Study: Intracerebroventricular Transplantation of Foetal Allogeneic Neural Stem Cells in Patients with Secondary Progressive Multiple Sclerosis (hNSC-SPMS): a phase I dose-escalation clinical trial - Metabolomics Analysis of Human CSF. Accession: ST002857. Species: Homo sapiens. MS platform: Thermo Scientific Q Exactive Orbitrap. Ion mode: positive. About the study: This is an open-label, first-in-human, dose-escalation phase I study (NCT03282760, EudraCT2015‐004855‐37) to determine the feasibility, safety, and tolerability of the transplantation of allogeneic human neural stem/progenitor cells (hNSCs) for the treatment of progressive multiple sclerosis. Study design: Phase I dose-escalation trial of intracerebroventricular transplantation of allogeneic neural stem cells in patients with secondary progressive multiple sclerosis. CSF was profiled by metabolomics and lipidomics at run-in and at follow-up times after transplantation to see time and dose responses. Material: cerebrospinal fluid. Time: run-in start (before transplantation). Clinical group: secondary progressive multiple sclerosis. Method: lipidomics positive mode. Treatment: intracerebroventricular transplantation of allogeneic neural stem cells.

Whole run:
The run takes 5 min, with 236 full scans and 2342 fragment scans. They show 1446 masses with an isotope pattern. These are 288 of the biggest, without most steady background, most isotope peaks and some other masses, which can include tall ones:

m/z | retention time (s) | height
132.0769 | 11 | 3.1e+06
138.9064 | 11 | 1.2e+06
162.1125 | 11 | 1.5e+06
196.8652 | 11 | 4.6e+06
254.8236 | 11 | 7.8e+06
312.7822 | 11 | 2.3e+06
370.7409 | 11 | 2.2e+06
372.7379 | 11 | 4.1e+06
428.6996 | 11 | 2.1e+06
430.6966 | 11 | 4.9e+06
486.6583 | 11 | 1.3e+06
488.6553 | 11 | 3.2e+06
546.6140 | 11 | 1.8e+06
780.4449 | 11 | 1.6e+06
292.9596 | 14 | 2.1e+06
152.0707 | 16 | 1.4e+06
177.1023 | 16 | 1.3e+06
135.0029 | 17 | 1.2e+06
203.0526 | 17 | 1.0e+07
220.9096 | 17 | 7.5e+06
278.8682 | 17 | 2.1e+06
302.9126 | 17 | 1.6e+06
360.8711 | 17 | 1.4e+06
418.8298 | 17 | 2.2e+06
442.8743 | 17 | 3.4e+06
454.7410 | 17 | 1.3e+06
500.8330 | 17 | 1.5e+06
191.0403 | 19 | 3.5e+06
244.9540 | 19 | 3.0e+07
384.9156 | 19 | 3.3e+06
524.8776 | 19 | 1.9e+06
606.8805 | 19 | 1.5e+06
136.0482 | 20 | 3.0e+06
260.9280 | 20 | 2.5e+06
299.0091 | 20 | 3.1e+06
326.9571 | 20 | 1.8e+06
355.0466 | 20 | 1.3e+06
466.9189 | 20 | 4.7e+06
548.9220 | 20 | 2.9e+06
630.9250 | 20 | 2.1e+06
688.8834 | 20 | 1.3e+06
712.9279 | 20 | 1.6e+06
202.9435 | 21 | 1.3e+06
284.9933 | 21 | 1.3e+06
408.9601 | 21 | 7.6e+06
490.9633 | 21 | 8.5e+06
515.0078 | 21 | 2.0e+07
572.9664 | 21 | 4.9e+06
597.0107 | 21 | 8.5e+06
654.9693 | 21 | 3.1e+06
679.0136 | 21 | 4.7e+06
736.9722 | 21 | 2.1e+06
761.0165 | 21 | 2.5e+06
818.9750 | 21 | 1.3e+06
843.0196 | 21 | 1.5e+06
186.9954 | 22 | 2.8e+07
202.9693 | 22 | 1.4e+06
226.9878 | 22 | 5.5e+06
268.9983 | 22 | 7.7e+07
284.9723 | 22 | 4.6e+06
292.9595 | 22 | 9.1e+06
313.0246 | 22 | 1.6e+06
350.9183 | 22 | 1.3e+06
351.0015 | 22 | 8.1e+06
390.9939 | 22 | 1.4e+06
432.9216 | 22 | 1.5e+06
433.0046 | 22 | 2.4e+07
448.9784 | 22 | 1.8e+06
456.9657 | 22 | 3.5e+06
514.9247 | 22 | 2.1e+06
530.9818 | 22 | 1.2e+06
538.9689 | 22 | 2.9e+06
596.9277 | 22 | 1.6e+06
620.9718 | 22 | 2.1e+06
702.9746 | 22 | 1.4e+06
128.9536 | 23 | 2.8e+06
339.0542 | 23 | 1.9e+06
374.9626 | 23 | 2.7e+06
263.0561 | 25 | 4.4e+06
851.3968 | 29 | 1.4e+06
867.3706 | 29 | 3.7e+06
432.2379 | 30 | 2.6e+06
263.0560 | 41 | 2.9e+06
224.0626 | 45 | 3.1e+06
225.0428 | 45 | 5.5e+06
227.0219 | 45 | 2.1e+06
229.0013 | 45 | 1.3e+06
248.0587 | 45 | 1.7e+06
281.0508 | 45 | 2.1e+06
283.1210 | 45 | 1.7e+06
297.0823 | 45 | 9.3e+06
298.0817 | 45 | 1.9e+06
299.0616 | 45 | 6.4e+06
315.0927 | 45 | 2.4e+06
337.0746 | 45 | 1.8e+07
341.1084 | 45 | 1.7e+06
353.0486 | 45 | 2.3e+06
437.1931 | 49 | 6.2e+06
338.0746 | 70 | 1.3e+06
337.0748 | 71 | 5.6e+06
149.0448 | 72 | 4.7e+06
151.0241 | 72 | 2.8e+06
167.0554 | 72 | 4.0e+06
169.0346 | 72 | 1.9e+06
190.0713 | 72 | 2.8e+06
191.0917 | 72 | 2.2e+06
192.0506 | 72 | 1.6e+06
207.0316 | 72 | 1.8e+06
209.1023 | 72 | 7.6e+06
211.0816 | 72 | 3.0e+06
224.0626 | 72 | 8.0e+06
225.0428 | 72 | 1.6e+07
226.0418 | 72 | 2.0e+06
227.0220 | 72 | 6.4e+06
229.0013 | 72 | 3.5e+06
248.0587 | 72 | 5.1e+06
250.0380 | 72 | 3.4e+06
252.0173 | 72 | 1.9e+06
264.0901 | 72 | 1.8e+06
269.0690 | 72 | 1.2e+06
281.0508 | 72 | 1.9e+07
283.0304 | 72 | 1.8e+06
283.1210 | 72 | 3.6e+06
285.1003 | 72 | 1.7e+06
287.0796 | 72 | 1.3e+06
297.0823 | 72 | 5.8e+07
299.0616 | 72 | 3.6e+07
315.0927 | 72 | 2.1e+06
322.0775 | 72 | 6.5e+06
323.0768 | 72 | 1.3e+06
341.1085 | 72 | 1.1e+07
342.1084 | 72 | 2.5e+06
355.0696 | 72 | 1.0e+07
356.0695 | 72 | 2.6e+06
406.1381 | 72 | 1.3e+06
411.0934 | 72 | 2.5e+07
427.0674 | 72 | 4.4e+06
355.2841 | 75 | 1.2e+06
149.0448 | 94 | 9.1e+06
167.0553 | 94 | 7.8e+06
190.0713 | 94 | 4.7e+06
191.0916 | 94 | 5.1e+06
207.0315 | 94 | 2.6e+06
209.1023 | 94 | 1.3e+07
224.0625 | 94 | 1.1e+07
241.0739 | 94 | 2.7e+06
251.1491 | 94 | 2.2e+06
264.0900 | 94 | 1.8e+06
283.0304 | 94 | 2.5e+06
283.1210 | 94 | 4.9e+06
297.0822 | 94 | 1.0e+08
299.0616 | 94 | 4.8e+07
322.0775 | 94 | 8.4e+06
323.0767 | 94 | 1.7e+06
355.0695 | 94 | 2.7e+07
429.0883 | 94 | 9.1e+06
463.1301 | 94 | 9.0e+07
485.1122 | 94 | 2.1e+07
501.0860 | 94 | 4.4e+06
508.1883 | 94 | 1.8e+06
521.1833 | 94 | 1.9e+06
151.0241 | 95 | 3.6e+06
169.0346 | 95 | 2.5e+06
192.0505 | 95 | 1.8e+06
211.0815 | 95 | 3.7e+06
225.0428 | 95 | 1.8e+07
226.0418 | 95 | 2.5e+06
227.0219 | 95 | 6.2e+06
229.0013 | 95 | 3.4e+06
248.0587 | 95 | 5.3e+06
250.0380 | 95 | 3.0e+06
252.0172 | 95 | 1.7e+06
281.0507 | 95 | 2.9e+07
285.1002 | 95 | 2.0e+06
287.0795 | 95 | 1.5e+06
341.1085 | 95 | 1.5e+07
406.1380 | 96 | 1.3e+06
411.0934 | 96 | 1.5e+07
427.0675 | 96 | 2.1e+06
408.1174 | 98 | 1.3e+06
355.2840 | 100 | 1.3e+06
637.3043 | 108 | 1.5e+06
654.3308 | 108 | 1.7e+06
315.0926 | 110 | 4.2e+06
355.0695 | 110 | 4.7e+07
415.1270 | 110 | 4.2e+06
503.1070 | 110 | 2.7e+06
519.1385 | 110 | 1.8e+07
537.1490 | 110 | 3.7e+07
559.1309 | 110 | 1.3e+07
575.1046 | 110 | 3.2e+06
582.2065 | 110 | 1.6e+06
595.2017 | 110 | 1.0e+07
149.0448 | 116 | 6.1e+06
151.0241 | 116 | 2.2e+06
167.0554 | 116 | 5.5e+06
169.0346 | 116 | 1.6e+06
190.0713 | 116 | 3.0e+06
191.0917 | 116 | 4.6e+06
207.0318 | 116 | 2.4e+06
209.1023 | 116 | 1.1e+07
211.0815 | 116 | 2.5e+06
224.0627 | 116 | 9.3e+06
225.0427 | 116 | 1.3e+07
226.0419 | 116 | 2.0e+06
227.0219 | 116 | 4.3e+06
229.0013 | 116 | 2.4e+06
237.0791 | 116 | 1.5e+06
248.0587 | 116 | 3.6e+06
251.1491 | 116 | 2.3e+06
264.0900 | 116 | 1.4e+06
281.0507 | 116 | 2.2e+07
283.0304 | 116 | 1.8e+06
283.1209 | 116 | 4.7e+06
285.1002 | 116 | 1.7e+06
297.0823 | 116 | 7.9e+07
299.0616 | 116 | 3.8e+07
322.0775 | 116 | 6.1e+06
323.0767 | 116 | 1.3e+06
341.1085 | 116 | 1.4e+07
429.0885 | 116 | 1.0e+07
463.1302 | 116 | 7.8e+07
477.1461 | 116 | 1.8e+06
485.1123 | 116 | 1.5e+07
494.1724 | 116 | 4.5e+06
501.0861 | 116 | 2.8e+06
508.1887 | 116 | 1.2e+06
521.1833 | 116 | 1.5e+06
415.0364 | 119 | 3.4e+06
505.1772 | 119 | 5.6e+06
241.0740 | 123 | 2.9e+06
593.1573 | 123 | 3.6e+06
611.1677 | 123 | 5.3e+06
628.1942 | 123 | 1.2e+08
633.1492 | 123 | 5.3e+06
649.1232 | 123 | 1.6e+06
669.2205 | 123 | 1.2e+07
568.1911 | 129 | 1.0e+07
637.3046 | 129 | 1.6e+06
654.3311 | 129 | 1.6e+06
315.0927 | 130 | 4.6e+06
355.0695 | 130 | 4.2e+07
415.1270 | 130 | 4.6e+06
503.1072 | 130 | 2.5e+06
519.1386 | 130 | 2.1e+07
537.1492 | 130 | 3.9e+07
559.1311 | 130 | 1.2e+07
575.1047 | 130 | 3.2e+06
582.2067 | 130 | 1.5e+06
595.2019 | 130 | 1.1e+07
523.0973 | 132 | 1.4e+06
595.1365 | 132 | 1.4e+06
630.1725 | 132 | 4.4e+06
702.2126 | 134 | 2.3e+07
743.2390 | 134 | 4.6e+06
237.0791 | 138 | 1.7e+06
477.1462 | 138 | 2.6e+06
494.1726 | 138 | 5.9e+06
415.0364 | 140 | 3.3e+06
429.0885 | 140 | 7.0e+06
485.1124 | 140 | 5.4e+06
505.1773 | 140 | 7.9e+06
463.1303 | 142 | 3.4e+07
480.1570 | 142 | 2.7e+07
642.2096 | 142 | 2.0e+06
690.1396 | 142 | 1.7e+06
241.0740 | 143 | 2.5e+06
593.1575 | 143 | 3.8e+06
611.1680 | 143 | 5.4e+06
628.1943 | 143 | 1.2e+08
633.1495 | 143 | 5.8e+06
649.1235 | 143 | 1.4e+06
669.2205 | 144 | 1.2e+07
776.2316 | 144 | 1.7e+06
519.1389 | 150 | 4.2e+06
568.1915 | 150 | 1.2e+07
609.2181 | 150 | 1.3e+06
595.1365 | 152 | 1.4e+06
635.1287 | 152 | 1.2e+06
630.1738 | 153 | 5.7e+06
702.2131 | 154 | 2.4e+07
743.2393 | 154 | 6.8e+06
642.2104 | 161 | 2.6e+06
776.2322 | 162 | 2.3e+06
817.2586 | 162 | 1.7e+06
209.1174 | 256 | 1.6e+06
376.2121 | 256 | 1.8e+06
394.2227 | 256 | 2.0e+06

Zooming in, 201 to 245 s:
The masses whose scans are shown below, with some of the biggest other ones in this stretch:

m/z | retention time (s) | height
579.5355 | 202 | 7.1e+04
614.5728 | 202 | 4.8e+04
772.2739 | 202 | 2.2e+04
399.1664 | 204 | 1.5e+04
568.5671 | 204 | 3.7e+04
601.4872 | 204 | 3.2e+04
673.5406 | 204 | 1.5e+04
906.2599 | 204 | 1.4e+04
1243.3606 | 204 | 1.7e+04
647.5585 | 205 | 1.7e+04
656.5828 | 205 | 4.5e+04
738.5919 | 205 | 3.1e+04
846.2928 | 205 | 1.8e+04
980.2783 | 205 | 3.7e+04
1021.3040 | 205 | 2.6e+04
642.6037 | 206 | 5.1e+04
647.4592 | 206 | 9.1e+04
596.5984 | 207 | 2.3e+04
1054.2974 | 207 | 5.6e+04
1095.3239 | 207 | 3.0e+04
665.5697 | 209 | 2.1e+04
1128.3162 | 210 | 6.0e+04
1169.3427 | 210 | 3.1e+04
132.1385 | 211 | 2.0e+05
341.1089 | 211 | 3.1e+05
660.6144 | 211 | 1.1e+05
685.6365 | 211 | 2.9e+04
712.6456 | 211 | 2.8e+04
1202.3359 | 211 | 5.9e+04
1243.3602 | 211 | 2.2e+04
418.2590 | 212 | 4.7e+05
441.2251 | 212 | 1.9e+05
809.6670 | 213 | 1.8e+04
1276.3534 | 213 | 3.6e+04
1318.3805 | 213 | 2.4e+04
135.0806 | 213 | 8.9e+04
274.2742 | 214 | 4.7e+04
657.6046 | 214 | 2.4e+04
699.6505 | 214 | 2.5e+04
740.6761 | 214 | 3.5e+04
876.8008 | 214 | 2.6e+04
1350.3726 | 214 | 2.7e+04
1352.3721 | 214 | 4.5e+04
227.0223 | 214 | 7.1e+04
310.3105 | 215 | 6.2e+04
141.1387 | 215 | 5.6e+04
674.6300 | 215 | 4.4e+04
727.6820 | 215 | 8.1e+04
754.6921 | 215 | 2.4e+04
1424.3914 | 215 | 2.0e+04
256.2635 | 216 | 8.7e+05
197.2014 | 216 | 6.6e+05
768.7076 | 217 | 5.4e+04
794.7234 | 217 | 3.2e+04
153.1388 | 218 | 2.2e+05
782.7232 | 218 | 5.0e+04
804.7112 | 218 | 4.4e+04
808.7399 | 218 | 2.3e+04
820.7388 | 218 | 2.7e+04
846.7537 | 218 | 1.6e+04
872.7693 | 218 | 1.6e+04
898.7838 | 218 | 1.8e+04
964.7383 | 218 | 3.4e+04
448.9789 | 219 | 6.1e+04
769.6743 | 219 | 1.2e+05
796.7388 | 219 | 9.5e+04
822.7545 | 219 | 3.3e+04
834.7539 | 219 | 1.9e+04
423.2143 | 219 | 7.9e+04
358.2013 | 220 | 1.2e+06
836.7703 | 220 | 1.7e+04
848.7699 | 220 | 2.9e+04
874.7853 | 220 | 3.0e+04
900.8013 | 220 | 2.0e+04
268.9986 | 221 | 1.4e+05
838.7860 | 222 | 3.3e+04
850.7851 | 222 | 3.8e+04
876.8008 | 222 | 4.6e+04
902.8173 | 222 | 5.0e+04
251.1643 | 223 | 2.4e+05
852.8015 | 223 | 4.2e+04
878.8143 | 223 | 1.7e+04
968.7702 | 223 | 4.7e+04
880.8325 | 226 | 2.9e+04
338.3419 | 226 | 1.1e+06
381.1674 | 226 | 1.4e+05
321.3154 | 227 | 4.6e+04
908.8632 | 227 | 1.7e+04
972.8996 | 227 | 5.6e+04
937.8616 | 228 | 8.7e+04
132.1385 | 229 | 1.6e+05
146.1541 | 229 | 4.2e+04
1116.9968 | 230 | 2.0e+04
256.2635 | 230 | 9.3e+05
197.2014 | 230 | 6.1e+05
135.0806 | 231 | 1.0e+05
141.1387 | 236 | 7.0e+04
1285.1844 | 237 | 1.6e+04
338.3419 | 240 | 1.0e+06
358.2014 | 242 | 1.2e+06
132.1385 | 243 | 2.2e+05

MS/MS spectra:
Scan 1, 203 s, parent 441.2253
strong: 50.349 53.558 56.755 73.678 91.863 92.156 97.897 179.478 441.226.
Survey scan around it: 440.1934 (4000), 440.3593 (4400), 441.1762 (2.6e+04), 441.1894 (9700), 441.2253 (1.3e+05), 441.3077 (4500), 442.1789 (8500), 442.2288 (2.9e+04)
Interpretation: Ion formula probably C24H34NaO6+. Another ion of the same compound would help confirm this. Much of the strong signal is not assigned to this ion.

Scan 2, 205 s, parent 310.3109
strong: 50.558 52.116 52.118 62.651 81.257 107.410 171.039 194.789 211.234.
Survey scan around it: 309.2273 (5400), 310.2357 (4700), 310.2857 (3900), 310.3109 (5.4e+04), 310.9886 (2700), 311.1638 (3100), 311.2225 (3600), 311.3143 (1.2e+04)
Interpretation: Ion formula probably C20H40NO+. Much of the strong signal is not assigned to this ion.

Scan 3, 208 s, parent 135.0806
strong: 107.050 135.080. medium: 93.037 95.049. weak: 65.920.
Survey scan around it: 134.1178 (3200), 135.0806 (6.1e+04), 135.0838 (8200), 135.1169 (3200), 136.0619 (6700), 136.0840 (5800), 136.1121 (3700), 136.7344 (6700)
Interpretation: The ion is C9H11O+. Estimated probability 1.00.
Possible structures (probability): 1-phenoxypropan-2-ol, CC(O)COc1ccccc1 as [M+H-H2O]+ 0.15; anol, CC=Cc1ccc(O)cc1 as [M+H]+ 0.05; something else 0.80
Peak assignments: 95.049 = C6H7O+ loss of C3H4; 107.050 = C7H7O+ loss of C2H4; 135.080 = precursor

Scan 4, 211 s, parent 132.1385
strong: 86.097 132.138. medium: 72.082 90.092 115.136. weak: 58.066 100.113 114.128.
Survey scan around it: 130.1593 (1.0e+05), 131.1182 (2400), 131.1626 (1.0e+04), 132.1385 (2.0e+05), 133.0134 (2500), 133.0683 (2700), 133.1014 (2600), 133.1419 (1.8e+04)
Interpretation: The ion is C7H18NO+. Estimated probability 1.00. Likely class: Organonitrogen compounds.
Peak assignments: 58.066 = C3H8N+ loss of C4H10O; 72.082 = C4H10N+ loss of C3H8O; 86.097 = C5H12N+ loss of C2H6O; 90.092 = C4H12NO+ loss of C3H6; 100.113 = C6H14N+ loss of CH4O; 114.128 = C7H16N+ loss of H2O; 132.138 = precursor

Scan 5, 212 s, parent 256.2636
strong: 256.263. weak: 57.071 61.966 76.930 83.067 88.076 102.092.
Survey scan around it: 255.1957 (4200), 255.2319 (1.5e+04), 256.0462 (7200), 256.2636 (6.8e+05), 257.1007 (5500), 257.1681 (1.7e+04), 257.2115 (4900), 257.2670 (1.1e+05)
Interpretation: The ion is C16H34NO+. Estimated probability 0.99.
Possible structures for C16H33NO [M+H]+ (probability): 4-Dodecylmorpholine, CCCCCCCCCCCCN1CCOCC1 0.28; Palmitamide, CCCCCCCCCCCCCCCC(N)=O 0.10; something else 0.62
Peak assignments: 57.071 = C4H9+ loss of C12H25NO; 88.076 = C4H10NO+ loss of C12H24; 102.092 = C5H12NO+ loss of C11H22; 256.263 = precursor

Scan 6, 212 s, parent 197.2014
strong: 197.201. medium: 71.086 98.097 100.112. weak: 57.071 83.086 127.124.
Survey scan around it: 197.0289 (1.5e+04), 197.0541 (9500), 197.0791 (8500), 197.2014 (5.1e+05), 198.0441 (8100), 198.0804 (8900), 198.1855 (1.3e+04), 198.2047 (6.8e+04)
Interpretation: The ion is C12H25N2+. Estimated probability 0.99.
Peak assignments: 57.071 = C4H9+ loss of C8H16N2; 71.086 = C5H11+ loss of C7H14N2; 83.086 = C6H11+ loss of C6H14N2; 98.097 = C6H12N+ loss of C6H13N; 100.112 = C6H14N+ loss of C6H11N; 127.124 = C7H15N2+ loss of C5H10; 197.201 = precursor

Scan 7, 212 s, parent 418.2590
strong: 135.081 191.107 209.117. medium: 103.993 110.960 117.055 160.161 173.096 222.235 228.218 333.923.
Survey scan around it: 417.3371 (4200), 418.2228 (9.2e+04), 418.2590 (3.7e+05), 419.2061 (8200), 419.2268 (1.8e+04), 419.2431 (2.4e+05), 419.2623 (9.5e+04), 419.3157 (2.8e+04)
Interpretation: C24H36NO5+; most likely C24H32O5 as [M+NH4]+. No structure assigned. Estimated probability 0.97. Likely class: Benzene and substituted derivatives.
Possible structures for C24H32O5 [M+NH4]+ (probability): CCCOCC(O)COc1ccc(C(C)(C)c2ccc(OCC3CO3)cc2)cc1 0.27; CC(C)OCC(O)COc1ccc(C(C)(C)c2ccc(OCC3CO3)cc2)cc1 (in silico) 0.16; something else 0.57
Peak assignments: 117.055 = C5H9O3+; 135.081 = C9H11O+; 173.096 = C12H13O+; 191.107 = C12H15O2+; 209.117 = C12H17O3+

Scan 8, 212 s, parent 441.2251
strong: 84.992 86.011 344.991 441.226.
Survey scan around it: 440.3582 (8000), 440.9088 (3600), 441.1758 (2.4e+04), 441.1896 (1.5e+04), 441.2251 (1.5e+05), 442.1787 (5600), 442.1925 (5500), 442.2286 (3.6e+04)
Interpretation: The ion is C24H34NaO6+. Another ion of the same compound would help confirm this.

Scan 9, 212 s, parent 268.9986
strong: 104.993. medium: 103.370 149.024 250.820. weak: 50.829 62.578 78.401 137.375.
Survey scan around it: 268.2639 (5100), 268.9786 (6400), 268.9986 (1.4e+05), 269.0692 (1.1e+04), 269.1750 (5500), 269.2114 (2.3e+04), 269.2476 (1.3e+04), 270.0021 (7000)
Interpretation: Likely salt cluster ion: C6H9O6Na4+. A better scan would help confirm this. Estimated probability 0.95.

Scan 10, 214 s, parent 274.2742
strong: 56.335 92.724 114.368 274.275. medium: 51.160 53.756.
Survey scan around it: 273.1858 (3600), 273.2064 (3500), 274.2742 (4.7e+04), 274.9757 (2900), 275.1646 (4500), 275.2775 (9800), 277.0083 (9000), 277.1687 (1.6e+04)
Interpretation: Ion formula probably C16H36NO2+. A better scan would help confirm this. Much of the strong signal is not assigned to this ion.

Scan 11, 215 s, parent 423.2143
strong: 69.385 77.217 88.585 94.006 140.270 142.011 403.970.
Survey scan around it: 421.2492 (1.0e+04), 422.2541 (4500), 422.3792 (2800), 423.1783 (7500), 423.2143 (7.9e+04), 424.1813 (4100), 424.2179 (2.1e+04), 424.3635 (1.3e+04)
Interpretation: The ion is C24H32NaO5+. Another ion of the same compound would help confirm this. Much of the strong signal is not assigned to this ion.

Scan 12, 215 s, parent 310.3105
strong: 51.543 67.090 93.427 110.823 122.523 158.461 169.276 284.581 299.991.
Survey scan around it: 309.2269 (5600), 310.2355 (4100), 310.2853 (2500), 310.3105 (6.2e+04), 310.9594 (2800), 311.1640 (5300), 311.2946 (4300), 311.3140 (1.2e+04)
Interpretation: The ion is C20H40NO+. A better scan would help confirm this. Much of the strong signal is not assigned to this ion.

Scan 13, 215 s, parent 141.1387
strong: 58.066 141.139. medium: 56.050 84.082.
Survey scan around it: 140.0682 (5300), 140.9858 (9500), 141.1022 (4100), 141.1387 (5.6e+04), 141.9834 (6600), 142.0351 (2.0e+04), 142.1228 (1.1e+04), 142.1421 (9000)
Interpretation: The ion is C8H17N2+. Estimated probability 1.00.
Peak assignments: 56.050 = C3H6N+ loss of C5H11N; 58.066 = C3H8N+ loss of C5H9N; 84.082 = C5H10N+ loss of C3H7N; 141.139 = precursor

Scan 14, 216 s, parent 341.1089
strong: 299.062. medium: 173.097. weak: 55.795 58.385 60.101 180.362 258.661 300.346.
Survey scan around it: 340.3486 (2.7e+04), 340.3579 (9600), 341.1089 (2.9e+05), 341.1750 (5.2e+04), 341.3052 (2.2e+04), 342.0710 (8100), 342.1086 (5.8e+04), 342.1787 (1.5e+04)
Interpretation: Reads as siloxane background ion. A better scan would help confirm this. Estimated probability 0.93.

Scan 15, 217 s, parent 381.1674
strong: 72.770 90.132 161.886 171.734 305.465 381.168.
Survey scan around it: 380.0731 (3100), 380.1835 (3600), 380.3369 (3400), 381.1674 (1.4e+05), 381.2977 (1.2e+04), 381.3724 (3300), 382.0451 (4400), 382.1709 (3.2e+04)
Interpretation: The ion is C21H26NaO5+. Another ion of the same compound would help confirm this. Much of the strong signal is not assigned to this ion.

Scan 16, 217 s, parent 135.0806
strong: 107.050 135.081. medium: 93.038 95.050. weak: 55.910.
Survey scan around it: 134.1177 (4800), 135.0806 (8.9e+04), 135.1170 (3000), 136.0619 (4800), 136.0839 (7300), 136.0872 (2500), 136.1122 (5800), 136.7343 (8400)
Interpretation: The ion is C9H11O+. Estimated probability 1.00.
Possible structures (probability): 1-phenoxypropan-2-ol, CC(O)COc1ccccc1 as [M+H-H2O]+ 0.15; anol, CC=Cc1ccc(O)cc1 as [M+H]+ 0.05; something else 0.80
Peak assignments: 95.050 = C6H7O+ loss of C3H4; 107.050 = C7H7O+ loss of C2H4; 135.081 = precursor

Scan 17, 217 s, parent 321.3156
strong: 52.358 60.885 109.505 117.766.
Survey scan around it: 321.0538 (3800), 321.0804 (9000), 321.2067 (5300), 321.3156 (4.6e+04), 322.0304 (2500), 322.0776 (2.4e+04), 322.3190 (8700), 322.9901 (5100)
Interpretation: The ion is C22H41O+. Another ion of the same compound would help confirm this. Much of the strong signal is not assigned to this ion.

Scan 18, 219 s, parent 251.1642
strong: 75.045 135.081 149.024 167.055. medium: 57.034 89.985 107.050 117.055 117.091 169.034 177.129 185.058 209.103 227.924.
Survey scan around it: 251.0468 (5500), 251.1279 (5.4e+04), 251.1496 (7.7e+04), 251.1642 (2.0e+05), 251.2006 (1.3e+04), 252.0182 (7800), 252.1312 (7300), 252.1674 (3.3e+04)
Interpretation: Ion formula probably C15H23O3+. Estimated probability 0.76.
Peak assignments: 57.034 = C3H5O+ loss of C12H18O2; 75.045 = C3H7O2+ loss of C12H16O; 107.050 = C7H7O+ loss of C8H16O2; 117.055 = C5H9O3+ loss of C10H14; 117.091 = C6H13O2+ loss of C9H10O; 135.081 = C9H11O+ loss of C6H12O2; 177.129 = C12H17O+ loss of C3H6O2

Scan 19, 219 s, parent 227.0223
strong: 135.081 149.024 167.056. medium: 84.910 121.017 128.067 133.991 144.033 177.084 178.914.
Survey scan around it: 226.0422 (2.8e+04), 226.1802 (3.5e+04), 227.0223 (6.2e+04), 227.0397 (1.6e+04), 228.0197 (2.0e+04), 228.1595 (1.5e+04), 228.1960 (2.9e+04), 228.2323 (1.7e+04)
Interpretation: Reads as siloxane background ion. A better scan would help confirm this. Estimated probability 0.93. The spectrum may be mixed.

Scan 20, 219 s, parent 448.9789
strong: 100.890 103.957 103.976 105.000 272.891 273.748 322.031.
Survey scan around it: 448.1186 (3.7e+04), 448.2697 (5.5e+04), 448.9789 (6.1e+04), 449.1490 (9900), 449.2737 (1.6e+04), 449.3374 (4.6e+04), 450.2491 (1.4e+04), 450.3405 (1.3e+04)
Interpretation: Reads as inorganic or metal-containing ion. Estimated probability 0.65. The spectrum may be mixed.

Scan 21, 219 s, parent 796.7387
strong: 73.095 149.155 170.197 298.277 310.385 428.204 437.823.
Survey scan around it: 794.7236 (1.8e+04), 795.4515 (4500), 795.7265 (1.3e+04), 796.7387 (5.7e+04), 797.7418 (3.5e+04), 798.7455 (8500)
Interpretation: Ion formula probably C49H98NO6+. Much of the strong signal is not assigned to this ion.

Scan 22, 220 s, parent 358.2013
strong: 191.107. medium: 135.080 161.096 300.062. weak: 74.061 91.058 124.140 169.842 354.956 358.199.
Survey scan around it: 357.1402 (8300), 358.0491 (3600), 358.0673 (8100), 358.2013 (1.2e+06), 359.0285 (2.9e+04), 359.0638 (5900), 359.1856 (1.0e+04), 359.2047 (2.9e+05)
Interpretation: Likely Bisphenol A diglycidyl ether, CC(C)(c1ccc(OCC2CO2)cc1)c1ccc(OCC2CO2)cc1 (C21H24O4, [M+NH4]+). Estimated probability 0.87. Likely class: Benzene and substituted derivatives.
Possible structures for C21H24O4 [M+NH4]+ (probability): Bisphenol A diglycidyl ether, CC(C)(c1ccc(OCC2CO2)cc1)c1ccc(OCC2CO2)cc1 0.87; something else 0.13
Peak assignments: 135.080 = C9H11O+; 161.096 = C11H13O+ loss of C10H15NO3; 191.107 = C12H15O2+ (piece *C(C)(C)c1ccc(OCC2CO2)cc1); 358.199 = precursor

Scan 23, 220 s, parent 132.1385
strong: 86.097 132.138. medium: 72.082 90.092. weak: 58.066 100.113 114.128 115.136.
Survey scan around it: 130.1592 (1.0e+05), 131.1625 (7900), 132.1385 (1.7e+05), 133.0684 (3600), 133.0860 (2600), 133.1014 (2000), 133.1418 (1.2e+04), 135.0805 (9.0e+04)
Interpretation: The ion is C7H18NO+. Estimated probability 1.00. Likely class: Organonitrogen compounds.
Peak assignments: 58.066 = C3H8N+ loss of C4H10O; 72.082 = C4H10N+ loss of C3H8O; 86.097 = C5H12N+ loss of C2H6O; 90.092 = C4H12NO+ loss of C3H6; 100.113 = C6H14N+ loss of CH4O; 114.128 = C7H16N+ loss of H2O; 132.138 = precursor

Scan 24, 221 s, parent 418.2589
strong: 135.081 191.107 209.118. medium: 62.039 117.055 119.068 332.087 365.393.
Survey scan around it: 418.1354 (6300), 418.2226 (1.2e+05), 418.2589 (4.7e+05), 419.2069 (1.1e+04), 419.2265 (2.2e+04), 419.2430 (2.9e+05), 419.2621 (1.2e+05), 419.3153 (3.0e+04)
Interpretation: C24H36NO5+; most likely C24H32O5 as [M+NH4]+. No structure assigned. Estimated probability 0.97. Likely class: Benzene and substituted derivatives.
Possible structures for C24H32O5 [M+NH4]+ (probability): CCCOCC(O)COc1ccc(C(C)(C)c2ccc(OCC3CO3)cc2)cc1 0.27; CC(C)OCC(O)COc1ccc(C(C)(C)c2ccc(OCC3CO3)cc2)cc1 (in silico) 0.16; something else 0.57
Peak assignments: 117.055 = C5H9O3+; 135.081 = C9H11O+; 191.107 = C12H15O2+; 209.118 = C12H17O3+

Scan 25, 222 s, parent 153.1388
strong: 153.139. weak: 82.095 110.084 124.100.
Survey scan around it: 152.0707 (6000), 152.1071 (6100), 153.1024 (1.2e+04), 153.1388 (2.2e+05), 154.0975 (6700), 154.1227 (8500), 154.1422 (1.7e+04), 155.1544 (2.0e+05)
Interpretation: The ion is C9H17N2+. Estimated probability 0.98.

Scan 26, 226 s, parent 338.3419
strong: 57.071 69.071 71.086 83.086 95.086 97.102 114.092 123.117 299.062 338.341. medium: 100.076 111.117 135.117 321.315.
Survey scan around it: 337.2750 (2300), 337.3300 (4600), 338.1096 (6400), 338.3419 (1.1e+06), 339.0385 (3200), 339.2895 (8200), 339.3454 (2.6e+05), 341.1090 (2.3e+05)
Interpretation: Lipid FA 22:1 amide (C22H43NO, [M+H]+); chains and positions are not fixed. Estimated probability 0.90.
Peak assignments: 57.071 = C4H9+; 69.071 = C5H9+; 71.086 = C5H11+; 83.086 = C6H11+; 95.086 = C7H11+; 97.102 = C7H13+; 100.076 = C5H10NO+; 111.117 = C8H15+; 114.092 = C6H12NO+; 123.117 = C9H15+; 135.117 = C10H15+; 338.341 = precursor

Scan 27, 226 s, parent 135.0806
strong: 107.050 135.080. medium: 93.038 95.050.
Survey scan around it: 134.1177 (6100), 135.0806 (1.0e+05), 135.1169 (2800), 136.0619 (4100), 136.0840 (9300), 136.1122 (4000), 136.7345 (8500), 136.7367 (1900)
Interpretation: The ion is C9H11O+. Estimated probability 1.00.
Possible structures (probability): 1-phenoxypropan-2-ol, CC(O)COc1ccccc1 as [M+H-H2O]+ 0.15; anol, CC=Cc1ccc(O)cc1 as [M+H]+ 0.05; something else 0.80
Peak assignments: 95.050 = C6H7O+ loss of C3H4; 107.050 = C7H7O+ loss of C2H4; 135.080 = precursor

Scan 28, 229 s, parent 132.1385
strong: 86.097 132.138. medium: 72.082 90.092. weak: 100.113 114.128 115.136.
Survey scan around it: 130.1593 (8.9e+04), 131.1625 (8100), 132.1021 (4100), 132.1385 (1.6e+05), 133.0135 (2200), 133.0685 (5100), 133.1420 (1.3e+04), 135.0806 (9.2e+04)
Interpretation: The ion is C7H18NO+. Estimated probability 1.00. Likely class: Organonitrogen compounds.
Peak assignments: 72.082 = C4H10N+ loss of C3H8O; 86.097 = C5H12N+ loss of C2H6O; 90.092 = C4H12NO+ loss of C3H6; 100.113 = C6H14N+ loss of CH4O; 114.128 = C7H16N+ loss of H2O; 132.138 = precursor

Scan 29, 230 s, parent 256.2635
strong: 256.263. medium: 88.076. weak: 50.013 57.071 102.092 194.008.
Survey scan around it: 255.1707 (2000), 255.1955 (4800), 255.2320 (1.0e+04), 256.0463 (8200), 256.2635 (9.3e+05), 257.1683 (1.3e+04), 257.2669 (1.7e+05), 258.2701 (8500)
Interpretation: The ion is C16H34NO+. Estimated probability 1.00.
Peak assignments: 57.071 = C4H9+ loss of C12H25NO; 88.076 = C4H10NO+ loss of C12H24; 102.092 = C5H12NO+ loss of C11H22; 256.263 = precursor

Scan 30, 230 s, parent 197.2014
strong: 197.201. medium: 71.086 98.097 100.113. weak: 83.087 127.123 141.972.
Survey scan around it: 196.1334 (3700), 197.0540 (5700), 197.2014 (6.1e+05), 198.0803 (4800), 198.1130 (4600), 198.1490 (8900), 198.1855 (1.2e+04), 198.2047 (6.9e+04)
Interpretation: The ion is C12H25N2+. Estimated probability 0.99.
Peak assignments: 71.086 = C5H11+ loss of C7H14N2; 83.087 = C6H11+ loss of C6H14N2; 98.097 = C6H12N+ loss of C6H13N; 100.113 = C6H14N+ loss of C6H11N; 127.123 = C7H15N2+ loss of C5H10; 197.201 = precursor

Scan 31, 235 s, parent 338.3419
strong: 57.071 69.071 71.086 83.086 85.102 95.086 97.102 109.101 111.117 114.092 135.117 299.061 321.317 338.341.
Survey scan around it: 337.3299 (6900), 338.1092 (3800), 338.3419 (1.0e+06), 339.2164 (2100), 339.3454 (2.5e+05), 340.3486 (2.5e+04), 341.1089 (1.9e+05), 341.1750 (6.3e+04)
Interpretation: Lipid FA 22:1 amide (C22H43NO, [M+H]+); chains and positions are not fixed. Estimated probability 0.91.
Peak assignments: 57.071 = C4H9+; 69.071 = C5H9+; 71.086 = C5H11+; 83.086 = C6H11+; 85.102 = C6H13+; 95.086 = C7H11+; 97.102 = C7H13+; 109.101 = C8H13+; 111.117 = C8H15+; 114.092 = C6H12NO+; 135.117 = C10H15+; 321.317 = C22H41O+ loss of NH3; 338.341 = precursor

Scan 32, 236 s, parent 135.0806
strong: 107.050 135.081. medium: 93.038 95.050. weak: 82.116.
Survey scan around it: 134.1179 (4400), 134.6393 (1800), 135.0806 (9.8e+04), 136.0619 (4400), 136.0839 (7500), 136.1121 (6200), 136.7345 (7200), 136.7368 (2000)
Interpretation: The ion is C9H11O+. Estimated probability 1.00.
Possible structures (probability): 1-phenoxypropan-2-ol, CC(O)COc1ccccc1 as [M+H-H2O]+ 0.15; anol, CC=Cc1ccc(O)cc1 as [M+H]+ 0.05; something else 0.80
Peak assignments: 95.050 = C6H7O+ loss of C3H4; 107.050 = C7H7O+ loss of C2H4; 135.081 = precursor

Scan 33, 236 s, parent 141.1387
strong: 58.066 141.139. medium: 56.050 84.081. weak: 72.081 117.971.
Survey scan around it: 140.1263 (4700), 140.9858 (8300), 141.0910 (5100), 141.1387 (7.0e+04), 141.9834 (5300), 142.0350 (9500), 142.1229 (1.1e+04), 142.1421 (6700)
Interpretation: The ion is C8H17N2+. Estimated probability 1.00.
Peak assignments: 56.050 = C3H6N+ loss of C5H11N; 58.066 = C3H8N+ loss of C5H9N; 72.081 = C4H10N+ loss of C4H7N; 84.081 = C5H10N+ loss of C3H7N; 141.139 = precursor

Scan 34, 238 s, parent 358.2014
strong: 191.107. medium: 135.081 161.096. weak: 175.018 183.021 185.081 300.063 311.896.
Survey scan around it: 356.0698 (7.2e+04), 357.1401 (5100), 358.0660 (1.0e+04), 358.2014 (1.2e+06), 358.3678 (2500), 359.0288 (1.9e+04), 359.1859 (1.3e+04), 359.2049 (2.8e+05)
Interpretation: The ion is C21H28NO4+. Estimated probability 1.00. Likely class: Benzene and substituted derivatives.
Peak assignments: 135.081 = C9H11O+; 161.096 = C11H13O+ loss of C10H15NO3; 185.081 = C9H13O4+ loss of C12H15N; 191.107 = C12H15O2+ loss of C9H13NO2

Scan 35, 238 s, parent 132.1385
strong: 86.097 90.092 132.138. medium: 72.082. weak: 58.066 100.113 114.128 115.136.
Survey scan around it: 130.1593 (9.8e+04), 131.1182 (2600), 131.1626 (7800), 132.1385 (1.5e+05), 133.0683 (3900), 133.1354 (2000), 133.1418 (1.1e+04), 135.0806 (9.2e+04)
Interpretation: The ion is C7H18NO+. Estimated probability 1.00. Likely class: Organonitrogen compounds.
Peak assignments: 58.066 = C3H8N+ loss of C4H10O; 72.082 = C4H10N+ loss of C3H8O; 86.097 = C5H12N+ loss of C2H6O; 90.092 = C4H12NO+ loss of C3H6; 114.128 = C7H16N+ loss of H2O; 132.138 = precursor

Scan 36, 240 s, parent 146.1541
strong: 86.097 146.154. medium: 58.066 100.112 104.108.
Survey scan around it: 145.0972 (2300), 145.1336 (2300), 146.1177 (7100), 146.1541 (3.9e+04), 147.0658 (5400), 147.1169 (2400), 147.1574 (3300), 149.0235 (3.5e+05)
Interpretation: C8H20NO+; most likely C8H19NO as [M+H]+. No structure assigned. Estimated probability 0.90. Likely class: Organonitrogen compounds.
Possible structures for C8H19NO [M+H]+ (probability): N-ethyl-N-propylpropan-1-amine oxide, CCC[N+]([O-])(CC)CCC 0.31; CCCC[N+](C)([O-])CCC (in silico) 0.06; something else 0.63
Peak assignments: 58.066 = C3H8N+ loss of C5H12O; 86.097 = C5H12N+ loss of C3H8O; 100.112 = C6H14N+ loss of C2H6O; 104.108 = C5H14NO+ loss of C3H6; 146.154 = precursor

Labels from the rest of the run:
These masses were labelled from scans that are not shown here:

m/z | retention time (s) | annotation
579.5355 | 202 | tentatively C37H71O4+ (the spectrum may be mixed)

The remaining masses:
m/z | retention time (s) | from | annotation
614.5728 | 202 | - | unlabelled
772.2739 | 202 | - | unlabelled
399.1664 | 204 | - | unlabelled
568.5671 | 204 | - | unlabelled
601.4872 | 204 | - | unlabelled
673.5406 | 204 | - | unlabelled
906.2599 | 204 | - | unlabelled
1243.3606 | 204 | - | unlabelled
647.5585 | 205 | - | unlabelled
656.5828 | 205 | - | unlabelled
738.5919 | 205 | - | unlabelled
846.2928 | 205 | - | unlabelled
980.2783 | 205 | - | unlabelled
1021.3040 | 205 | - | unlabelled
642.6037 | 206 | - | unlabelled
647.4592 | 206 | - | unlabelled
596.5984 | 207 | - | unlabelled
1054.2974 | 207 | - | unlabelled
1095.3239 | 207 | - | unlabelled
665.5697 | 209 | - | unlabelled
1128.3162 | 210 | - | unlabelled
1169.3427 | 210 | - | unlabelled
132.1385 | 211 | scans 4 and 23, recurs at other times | C7H18NO+ (perhaps background, or a peak's tail)
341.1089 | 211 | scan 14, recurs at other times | probably a siloxane background ion (perhaps background, or a peak's tail)
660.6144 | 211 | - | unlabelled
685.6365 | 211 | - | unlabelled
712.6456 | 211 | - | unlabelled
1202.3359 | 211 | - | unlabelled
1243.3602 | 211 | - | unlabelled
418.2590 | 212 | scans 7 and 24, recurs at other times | probably C24H32O5 [M+NH4]+ (perhaps background, or a peak's tail)
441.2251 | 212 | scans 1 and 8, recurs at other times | tentatively C24H34NaO6+ (the spectrum may be mixed) (perhaps background, or a peak's tail)
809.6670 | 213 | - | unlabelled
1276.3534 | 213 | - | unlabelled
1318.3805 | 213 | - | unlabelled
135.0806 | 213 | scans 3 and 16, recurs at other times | C9H11O+ (perhaps background, or a peak's tail)
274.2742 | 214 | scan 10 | tentatively C16H36NO2+ (the spectrum may be mixed)
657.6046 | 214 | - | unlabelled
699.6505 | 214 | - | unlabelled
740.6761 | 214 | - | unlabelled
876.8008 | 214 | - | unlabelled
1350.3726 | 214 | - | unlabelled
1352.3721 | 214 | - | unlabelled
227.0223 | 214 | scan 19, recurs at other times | probably a siloxane background ion (perhaps background, or a peak's tail)
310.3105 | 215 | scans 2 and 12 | tentatively C20H40NO+ (the spectrum may be mixed)
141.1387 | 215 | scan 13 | C8H17N2+
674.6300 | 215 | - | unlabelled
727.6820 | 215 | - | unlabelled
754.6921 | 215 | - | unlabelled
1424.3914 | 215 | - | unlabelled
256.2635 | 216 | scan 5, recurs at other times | C16H34NO+ (perhaps background, or a peak's tail)
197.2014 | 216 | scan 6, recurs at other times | C12H25N2+ (perhaps background, or a peak's tail)
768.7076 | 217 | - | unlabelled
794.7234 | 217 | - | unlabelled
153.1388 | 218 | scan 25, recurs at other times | C9H17N2+ (perhaps background, or a peak's tail)
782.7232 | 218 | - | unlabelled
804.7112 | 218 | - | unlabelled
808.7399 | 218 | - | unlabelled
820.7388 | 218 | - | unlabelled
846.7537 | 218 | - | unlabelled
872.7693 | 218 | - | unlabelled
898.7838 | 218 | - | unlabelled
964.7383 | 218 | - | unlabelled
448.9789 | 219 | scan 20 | probably an inorganic or metal-containing ion
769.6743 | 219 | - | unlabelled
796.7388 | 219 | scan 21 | tentatively C49H98NO6+ (the spectrum may be mixed)
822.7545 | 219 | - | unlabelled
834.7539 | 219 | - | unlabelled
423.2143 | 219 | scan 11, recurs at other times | probably C24H32NaO5+ (the spectrum may be mixed) (perhaps background, or a peak's tail)
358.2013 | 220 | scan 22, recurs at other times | likely Bisphenol A diglycidyl ether, C21H24O4 [M+NH4]+, usually a lab contaminant (perhaps background, or a peak's tail)
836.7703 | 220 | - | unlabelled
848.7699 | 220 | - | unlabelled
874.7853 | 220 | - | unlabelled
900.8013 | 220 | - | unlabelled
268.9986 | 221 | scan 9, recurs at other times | probably a salt cluster ion (perhaps background, or a peak's tail)
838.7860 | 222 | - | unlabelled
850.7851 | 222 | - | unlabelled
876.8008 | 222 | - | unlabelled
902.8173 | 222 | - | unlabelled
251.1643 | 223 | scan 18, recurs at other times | tentatively C15H23O3+ (perhaps background, or a peak's tail)
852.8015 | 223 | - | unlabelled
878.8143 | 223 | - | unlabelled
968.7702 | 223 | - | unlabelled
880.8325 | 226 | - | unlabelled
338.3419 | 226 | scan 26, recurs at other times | FA 22:1 amide, C22H43NO [M+H]+, usually a lab contaminant (perhaps background, or a peak's tail)
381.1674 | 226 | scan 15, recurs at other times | probably C21H26NaO5+ (the spectrum may be mixed) (perhaps background, or a peak's tail)
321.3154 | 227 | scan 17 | probably C22H41O+ (the spectrum may be mixed)
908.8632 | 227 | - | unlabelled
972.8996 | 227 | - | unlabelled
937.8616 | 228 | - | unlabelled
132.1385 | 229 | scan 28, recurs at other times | C7H18NO+ (perhaps background, or a peak's tail)
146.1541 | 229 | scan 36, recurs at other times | probably C8H19NO [M+H]+ (perhaps background, or a peak's tail)
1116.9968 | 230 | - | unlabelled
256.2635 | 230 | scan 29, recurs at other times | C16H34NO+ (perhaps background, or a peak's tail)
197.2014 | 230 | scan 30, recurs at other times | C12H25N2+ (perhaps background, or a peak's tail)
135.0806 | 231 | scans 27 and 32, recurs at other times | C9H11O+ (perhaps background, or a peak's tail)
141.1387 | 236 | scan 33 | C8H17N2+
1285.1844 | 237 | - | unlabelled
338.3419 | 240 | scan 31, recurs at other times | FA 22:1 amide, C22H43NO [M+H]+, usually a lab contaminant (perhaps background, or a peak's tail)
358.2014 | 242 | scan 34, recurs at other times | C21H28NO4+ (perhaps background, or a peak's tail)
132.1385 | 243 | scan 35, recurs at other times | C7H18NO+ (perhaps background, or a peak's tail)